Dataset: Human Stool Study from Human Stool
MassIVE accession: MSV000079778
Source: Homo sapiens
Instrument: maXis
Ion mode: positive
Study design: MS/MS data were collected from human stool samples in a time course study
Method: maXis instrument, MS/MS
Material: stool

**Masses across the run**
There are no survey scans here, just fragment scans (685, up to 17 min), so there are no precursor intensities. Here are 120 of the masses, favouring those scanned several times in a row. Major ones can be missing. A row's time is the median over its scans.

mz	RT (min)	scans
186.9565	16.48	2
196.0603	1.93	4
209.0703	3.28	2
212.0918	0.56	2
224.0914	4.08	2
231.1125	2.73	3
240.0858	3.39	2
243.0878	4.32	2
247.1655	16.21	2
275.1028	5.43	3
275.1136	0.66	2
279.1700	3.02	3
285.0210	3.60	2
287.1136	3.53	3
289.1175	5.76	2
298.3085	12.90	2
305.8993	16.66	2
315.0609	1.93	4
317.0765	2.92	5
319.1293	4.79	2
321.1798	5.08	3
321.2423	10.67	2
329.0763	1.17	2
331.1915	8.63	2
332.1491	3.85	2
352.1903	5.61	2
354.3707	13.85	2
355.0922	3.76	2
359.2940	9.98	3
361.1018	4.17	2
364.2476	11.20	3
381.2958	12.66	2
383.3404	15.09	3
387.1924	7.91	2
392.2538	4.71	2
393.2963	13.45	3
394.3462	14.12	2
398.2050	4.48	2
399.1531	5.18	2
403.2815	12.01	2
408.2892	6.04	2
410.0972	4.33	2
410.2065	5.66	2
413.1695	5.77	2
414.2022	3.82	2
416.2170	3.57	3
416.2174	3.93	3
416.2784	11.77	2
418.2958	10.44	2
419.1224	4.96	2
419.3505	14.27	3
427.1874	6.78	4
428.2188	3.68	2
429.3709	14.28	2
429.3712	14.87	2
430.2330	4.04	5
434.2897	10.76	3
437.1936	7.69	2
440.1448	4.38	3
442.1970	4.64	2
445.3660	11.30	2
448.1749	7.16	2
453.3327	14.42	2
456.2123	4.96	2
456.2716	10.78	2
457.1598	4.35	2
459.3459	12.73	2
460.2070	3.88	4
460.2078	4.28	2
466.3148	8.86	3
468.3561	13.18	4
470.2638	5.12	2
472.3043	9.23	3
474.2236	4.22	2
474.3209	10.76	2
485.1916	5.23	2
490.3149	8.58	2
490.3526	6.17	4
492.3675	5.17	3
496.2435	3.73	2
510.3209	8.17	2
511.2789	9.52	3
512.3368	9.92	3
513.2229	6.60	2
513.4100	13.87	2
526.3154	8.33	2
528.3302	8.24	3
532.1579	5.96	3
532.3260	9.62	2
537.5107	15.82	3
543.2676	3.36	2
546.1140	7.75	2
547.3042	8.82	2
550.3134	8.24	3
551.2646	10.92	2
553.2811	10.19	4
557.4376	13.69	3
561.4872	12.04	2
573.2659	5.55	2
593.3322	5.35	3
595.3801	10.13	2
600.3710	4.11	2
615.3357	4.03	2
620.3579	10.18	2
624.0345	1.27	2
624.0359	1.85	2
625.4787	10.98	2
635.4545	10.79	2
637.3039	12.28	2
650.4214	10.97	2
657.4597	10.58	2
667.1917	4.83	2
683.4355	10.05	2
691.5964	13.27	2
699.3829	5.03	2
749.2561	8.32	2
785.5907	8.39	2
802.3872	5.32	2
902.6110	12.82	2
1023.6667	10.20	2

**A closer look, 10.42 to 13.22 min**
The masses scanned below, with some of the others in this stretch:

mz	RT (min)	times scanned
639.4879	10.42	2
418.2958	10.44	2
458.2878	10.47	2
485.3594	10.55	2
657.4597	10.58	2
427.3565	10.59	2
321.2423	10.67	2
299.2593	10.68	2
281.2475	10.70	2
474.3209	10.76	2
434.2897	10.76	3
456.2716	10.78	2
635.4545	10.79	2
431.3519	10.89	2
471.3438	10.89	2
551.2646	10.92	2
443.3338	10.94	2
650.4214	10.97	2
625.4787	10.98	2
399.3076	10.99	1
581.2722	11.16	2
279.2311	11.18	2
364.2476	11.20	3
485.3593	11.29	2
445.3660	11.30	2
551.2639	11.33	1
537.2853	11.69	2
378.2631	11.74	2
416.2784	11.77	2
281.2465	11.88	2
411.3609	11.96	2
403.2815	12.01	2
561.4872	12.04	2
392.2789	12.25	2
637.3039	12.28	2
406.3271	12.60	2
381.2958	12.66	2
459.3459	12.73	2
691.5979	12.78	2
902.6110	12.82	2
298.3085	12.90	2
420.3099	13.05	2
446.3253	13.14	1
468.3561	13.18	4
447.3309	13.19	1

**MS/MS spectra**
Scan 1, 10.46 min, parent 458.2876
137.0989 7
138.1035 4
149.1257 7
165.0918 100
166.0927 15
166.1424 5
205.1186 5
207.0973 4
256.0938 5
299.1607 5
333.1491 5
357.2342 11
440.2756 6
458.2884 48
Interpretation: C25H41NNaO5+; most likely C25H41NO5 as [M+Na]+. No structure assigned. Class: Benzene and substituted derivatives. Another ion of the same compound would help confirm this.
Annotated peaks:
  165.0918: C10H13O2+
  205.1186: C11H18NaO2+
  207.0973: C10H16NaO3+
  256.0938: C13H15NNaO3+
  299.1607: C17H24NaO3+
  440.2756: C25H39NNaO4+
  458.2884: C25H41NNaO5+ (precursor)

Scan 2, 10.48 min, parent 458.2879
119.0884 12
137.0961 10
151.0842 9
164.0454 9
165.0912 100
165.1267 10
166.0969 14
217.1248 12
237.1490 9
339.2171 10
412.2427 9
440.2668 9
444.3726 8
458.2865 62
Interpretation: C25H41NNaO5+; most likely C25H41NO5 as [M+Na]+. No structure assigned. Another ion of the same compound would help confirm this.
Annotated peaks:
  137.0961: C9H13O+
  165.0912: C10H13O2+
  217.1248: C14H17O2+
  412.2427: C23H35NNaO4+
  458.2865: C25H41NNaO5+ (precursor)

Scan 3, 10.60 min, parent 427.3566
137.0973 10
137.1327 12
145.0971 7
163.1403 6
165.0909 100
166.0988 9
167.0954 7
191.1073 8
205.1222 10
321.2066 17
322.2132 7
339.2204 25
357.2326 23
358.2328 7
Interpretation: Tentative composition C29H47O2+.
Annotated peaks:
  137.0973: C9H13O+
  137.1327: C10H17+
  165.0909: C10H13O2+
  191.1073: C12H15O2+
  205.1222: C13H17O2+

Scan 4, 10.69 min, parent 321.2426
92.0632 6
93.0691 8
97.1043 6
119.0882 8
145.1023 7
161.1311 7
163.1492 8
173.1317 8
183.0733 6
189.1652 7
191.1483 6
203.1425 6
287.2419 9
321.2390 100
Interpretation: Tentative composition C18H34NaO3+. Another ion of the same compound would help confirm this.

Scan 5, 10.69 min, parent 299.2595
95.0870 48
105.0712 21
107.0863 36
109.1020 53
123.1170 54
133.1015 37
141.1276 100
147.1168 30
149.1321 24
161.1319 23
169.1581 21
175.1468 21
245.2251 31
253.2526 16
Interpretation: Tentatively 10-Oxooctadecanoic acid, CCCCCCCCC(=O)CCCCCCCCC(=O)O (C18H34O3, [M+H]+). Class: Fatty Acyls.
Ranked candidates for C18H34O3 [M+H]+:
  10-Oxooctadecanoic acid, CCCCCCCCC(=O)CCCCCCCCC(=O)O 0.63
  FA 18:1+1O, CCCCCCCCC1OC1CCCCCCCC(=O)O 0.04
  other 0.33
Annotated peaks:
  95.0870: C7H11+
  105.0712: C8H9+
  107.0863: C8H11+
  109.1020: C8H13+
  123.1170: C9H15+
  133.1015: C10H13+
  141.1276: C9H17O+
  147.1168: C11H15+
  149.1321: C11H17+
  161.1319: C12H17+
  169.1581: C11H21O+
  245.2251: C18H29+
  253.2526: C17H33O+

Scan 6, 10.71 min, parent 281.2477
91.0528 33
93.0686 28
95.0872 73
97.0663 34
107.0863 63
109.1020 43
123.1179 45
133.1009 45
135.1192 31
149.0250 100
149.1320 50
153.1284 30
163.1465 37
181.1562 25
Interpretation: Appears at about the same time as scan 5, and together they fit one molecule, C18H34O3, as [M+H]+ there and [M+H-H2O]+ here. The ion is then C18H33O2+.
Annotated peaks:
  91.0528: C7H7+
  93.0686: C7H9+
  95.0872: C7H11+
  97.0663: C6H9O+
  107.0863: C8H11+
  109.1020: C8H13+
  123.1179: C9H15+
  133.1009: C10H13+
  149.1320: C11H17+
  153.1284: C10H17O+
  163.1465: C12H19+

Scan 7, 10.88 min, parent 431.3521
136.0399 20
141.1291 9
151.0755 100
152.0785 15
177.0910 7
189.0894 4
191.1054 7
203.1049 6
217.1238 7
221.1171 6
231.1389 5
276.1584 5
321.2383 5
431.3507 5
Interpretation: Tentative composition C28H47O3+.
Ranked candidates for C28H46O3 [M+H]+:
  Cc1c(O)cc2c(c1C)OC(C)(C(=O)CCC(C)CCCC(C)CCCC(C)C)CC2 (in silico) 0.08
  Cc1c(O)cc2c(c1C)OC(C)(CCCC(C)CCCC(C)CCCC(C)C)CC2=O 0.05
  Cc1cc(O)c(C=O)c2c1OC(C)(CCCC(C)CCCC(C)CCCC(C)C)CC2 0.04
  Cc1c(O)cc2c(c1C)OC(C)(CCCC(C)CCCC(C)CCCC(C)C=O)CC2 (in silico) 0.03
  other 0.80
Annotated peaks:
  141.1291: C9H17O+
  151.0755: C9H11O2+
  177.0910: C11H13O2+
  189.0894: C12H13O2+
  191.1054: C12H15O2+
  203.1049: C13H15O2+
  217.1238: C14H17O2+
  221.1171: C13H17O3+
  231.1389: C15H19O2+
  431.3507: C28H47O3+ (precursor)

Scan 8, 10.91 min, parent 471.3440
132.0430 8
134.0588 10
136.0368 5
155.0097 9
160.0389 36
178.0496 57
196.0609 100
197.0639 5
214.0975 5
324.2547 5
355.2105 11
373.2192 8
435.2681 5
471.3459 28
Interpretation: Tentative composition C30H47O4+. This scan alone may not settle the call. Some main peaks are unassigned, so the spectrum may be mixed.

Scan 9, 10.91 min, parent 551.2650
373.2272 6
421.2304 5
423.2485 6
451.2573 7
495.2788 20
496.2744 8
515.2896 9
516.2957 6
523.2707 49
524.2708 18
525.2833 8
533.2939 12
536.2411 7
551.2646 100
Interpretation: Losses from the precursor: CO to 523.2707, HCl to 515.2896.

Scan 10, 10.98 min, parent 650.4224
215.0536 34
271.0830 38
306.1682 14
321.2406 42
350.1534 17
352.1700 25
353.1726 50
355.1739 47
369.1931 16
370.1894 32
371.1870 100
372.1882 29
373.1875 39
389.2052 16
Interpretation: Formula candidates: C36H61NO7P+, score 0.32.

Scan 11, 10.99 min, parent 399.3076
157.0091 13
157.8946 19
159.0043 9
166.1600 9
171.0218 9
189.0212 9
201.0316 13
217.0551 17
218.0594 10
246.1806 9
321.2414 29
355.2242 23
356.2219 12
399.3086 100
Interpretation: By mass alone: 166.1600 C11H20N+.

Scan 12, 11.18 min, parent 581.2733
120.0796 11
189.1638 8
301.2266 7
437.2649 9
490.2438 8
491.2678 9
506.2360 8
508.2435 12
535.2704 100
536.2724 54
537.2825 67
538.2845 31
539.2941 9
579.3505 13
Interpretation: C34H37N4O5+; most likely C34H36N4O5 as [M+H]+. No structure assigned. Class: Tetrapyrroles and derivatives. This scan alone may not settle the call.
Ranked candidates for C34H36N4O5 [M+H]+:
  C=Cc1c2[nH]c(c1C)C=C1NC(=C3c4[nH]c(c(C)c4C(=O)C3C(=O)O)C=c3[nH]c(c(C)c3CC)=C2)C(CCC(=O)O)C1C 0.36
  C=Cc1c(C)c2cc3nc(c(CC(=O)O)c4[nH]c(cc5nc(cc1[nH]2)C(C)=C5CC)c(C)c4C(=O)O)C(CCC=O)C3C 0.07
  CCC1=C(C)c2cc3nc(cc4[nH]c(c5c6[nH]c(cc1n2)c(C)c6C(=O)OC5=O)C(CCC(=O)O)C4C)C(C)=C3C(C)C 0.06
  other 0.51
Annotated peaks:
  120.0796: C8H10N+
  189.1638: C14H21+
  506.2360: C33H32NO4+
  508.2435: C33H34NO4+
  535.2704: C33H35N4O3+
  537.2825: C33H37N4O3+

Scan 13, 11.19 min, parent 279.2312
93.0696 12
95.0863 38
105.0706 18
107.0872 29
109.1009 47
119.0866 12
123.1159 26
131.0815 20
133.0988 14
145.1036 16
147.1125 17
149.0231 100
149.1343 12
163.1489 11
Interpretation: Ion formula C18H31O2+; adduct and structure open.
Annotated peaks:
  93.0696: C7H9+
  95.0863: C7H11+
  105.0706: C8H9+
  107.0872: C8H11+
  109.1009: C8H13+
  119.0866: C9H11+
  123.1159: C9H15+
  149.1343: C11H17+
  163.1489: C12H19+

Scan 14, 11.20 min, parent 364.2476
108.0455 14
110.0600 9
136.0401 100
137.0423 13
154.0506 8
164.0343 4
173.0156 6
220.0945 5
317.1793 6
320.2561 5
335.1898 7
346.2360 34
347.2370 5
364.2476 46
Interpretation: Likely 2-hydroxy-5-(tetradecanoylamino)benzoic acid, CCCCCCCCCCCCCC(=O)Nc1ccc(O)c(C(=O)O)c1 or a close isomer (C21H33NO4, [M+H]+). Class: Benzene and substituted derivatives.
Annotated peaks:
  108.0455: C6H6NO+
  110.0600: C6H8NO+
  136.0401: C7H6NO2+
  154.0506: C7H8NO3+
  164.0343: C8H6NO3+
  220.0945: C12H14NO3+
  320.2561: C20H34NO2+
  346.2360: C21H32NO3+
  364.2476: C21H34NO4+ (precursor)

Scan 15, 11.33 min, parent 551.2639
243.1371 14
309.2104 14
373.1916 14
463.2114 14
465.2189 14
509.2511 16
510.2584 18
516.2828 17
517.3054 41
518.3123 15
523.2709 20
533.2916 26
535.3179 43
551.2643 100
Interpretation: Losses from the precursor: CO to 523.2709, C2H2O to 509.2511.

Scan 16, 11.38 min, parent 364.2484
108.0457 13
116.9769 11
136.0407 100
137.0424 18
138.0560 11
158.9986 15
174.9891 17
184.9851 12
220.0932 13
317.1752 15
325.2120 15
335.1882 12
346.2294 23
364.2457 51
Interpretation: Tentative composition C21H34NO4+.

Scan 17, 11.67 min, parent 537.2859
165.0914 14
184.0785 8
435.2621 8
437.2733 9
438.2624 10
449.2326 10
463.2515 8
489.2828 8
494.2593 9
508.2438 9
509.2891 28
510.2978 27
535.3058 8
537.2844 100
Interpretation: Losses from the precursor: CO to 509.2891, CH4S to 489.2828.

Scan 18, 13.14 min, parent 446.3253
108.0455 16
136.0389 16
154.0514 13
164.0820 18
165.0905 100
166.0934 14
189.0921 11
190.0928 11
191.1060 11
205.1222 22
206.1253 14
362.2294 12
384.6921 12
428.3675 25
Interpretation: Tentative composition C27H44NO4+.
Annotated peaks:
  154.0514: C7H8NO3+
  165.0905: C10H13O2+
  189.0921: C12H13O2+
  191.1060: C12H15O2+
  205.1222: C13H17O2+
  362.2294: C21H32NO4+

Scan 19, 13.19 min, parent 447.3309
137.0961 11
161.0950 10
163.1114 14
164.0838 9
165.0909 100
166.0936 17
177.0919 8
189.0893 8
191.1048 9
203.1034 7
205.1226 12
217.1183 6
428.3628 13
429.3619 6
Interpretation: Tentative composition C27H44NO4+. What was isolated is the M+1 isotope of that ion.

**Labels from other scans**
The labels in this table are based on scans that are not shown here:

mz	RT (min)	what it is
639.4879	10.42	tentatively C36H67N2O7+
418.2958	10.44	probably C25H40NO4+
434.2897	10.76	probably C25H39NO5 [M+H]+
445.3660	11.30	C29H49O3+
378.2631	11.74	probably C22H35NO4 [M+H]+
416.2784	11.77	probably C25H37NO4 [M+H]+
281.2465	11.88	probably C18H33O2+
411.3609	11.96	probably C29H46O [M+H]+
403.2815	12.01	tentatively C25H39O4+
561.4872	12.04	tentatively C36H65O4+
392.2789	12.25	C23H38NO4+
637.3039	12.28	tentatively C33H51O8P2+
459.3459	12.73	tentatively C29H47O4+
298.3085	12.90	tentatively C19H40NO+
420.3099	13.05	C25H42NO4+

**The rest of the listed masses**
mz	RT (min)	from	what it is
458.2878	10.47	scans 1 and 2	probably C25H41NO5 [M+Na]+
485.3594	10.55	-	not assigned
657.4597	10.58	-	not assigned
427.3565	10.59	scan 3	tentatively C29H47O2+
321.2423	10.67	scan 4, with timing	probably [M+Na]+ of the molecule that gives 299.2593 (tentatively 10-Oxooctadecanoic acid)
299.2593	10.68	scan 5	tentatively 10-Oxooctadecanoic acid, C18H34O3 [M+H]+
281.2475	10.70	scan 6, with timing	probably [M+H-H2O]+ of the molecule that gives 299.2593 (tentatively 10-Oxooctadecanoic acid)
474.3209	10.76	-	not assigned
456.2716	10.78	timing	probably [M+Na]+ of the molecule that gives 434.2897 (C25H39NO5)
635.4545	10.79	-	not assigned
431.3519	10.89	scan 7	tentatively C28H47O3+
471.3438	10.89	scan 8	tentatively C30H47O4+ (the spectrum may be mixed)
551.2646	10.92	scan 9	not assigned
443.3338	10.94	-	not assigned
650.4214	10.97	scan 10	not assigned
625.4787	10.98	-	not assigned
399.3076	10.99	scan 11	not assigned
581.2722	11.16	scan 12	probably C34H36N4O5 [M+H]+
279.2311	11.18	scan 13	C18H31O2+
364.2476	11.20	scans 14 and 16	likely 2-hydroxy-5-(tetradecanoylamino)benzoic acid or an isomer, C21H33NO4 [M+H]+
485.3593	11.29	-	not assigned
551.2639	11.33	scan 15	not assigned
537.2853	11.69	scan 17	not assigned
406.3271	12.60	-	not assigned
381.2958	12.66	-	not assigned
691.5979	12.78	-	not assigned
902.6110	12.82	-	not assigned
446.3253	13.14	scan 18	tentatively C27H44NO4+
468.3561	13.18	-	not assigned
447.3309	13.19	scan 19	perhaps an isotope peak of C27H44NO4+

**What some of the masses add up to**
- At 10.68 min, 3 masses probably come from one molecule, tentatively 10-Oxooctadecanoic acid (C18H34O3): 299.2593 [M+H]+, 321.2423 [M+Na]+ and 281.2475 [M+H-H2O]+.
- At 10.76 min, 2 masses probably come from one molecule, C25H39NO5: 434.2897 [M+H]+ and 456.2716 [M+Na]+.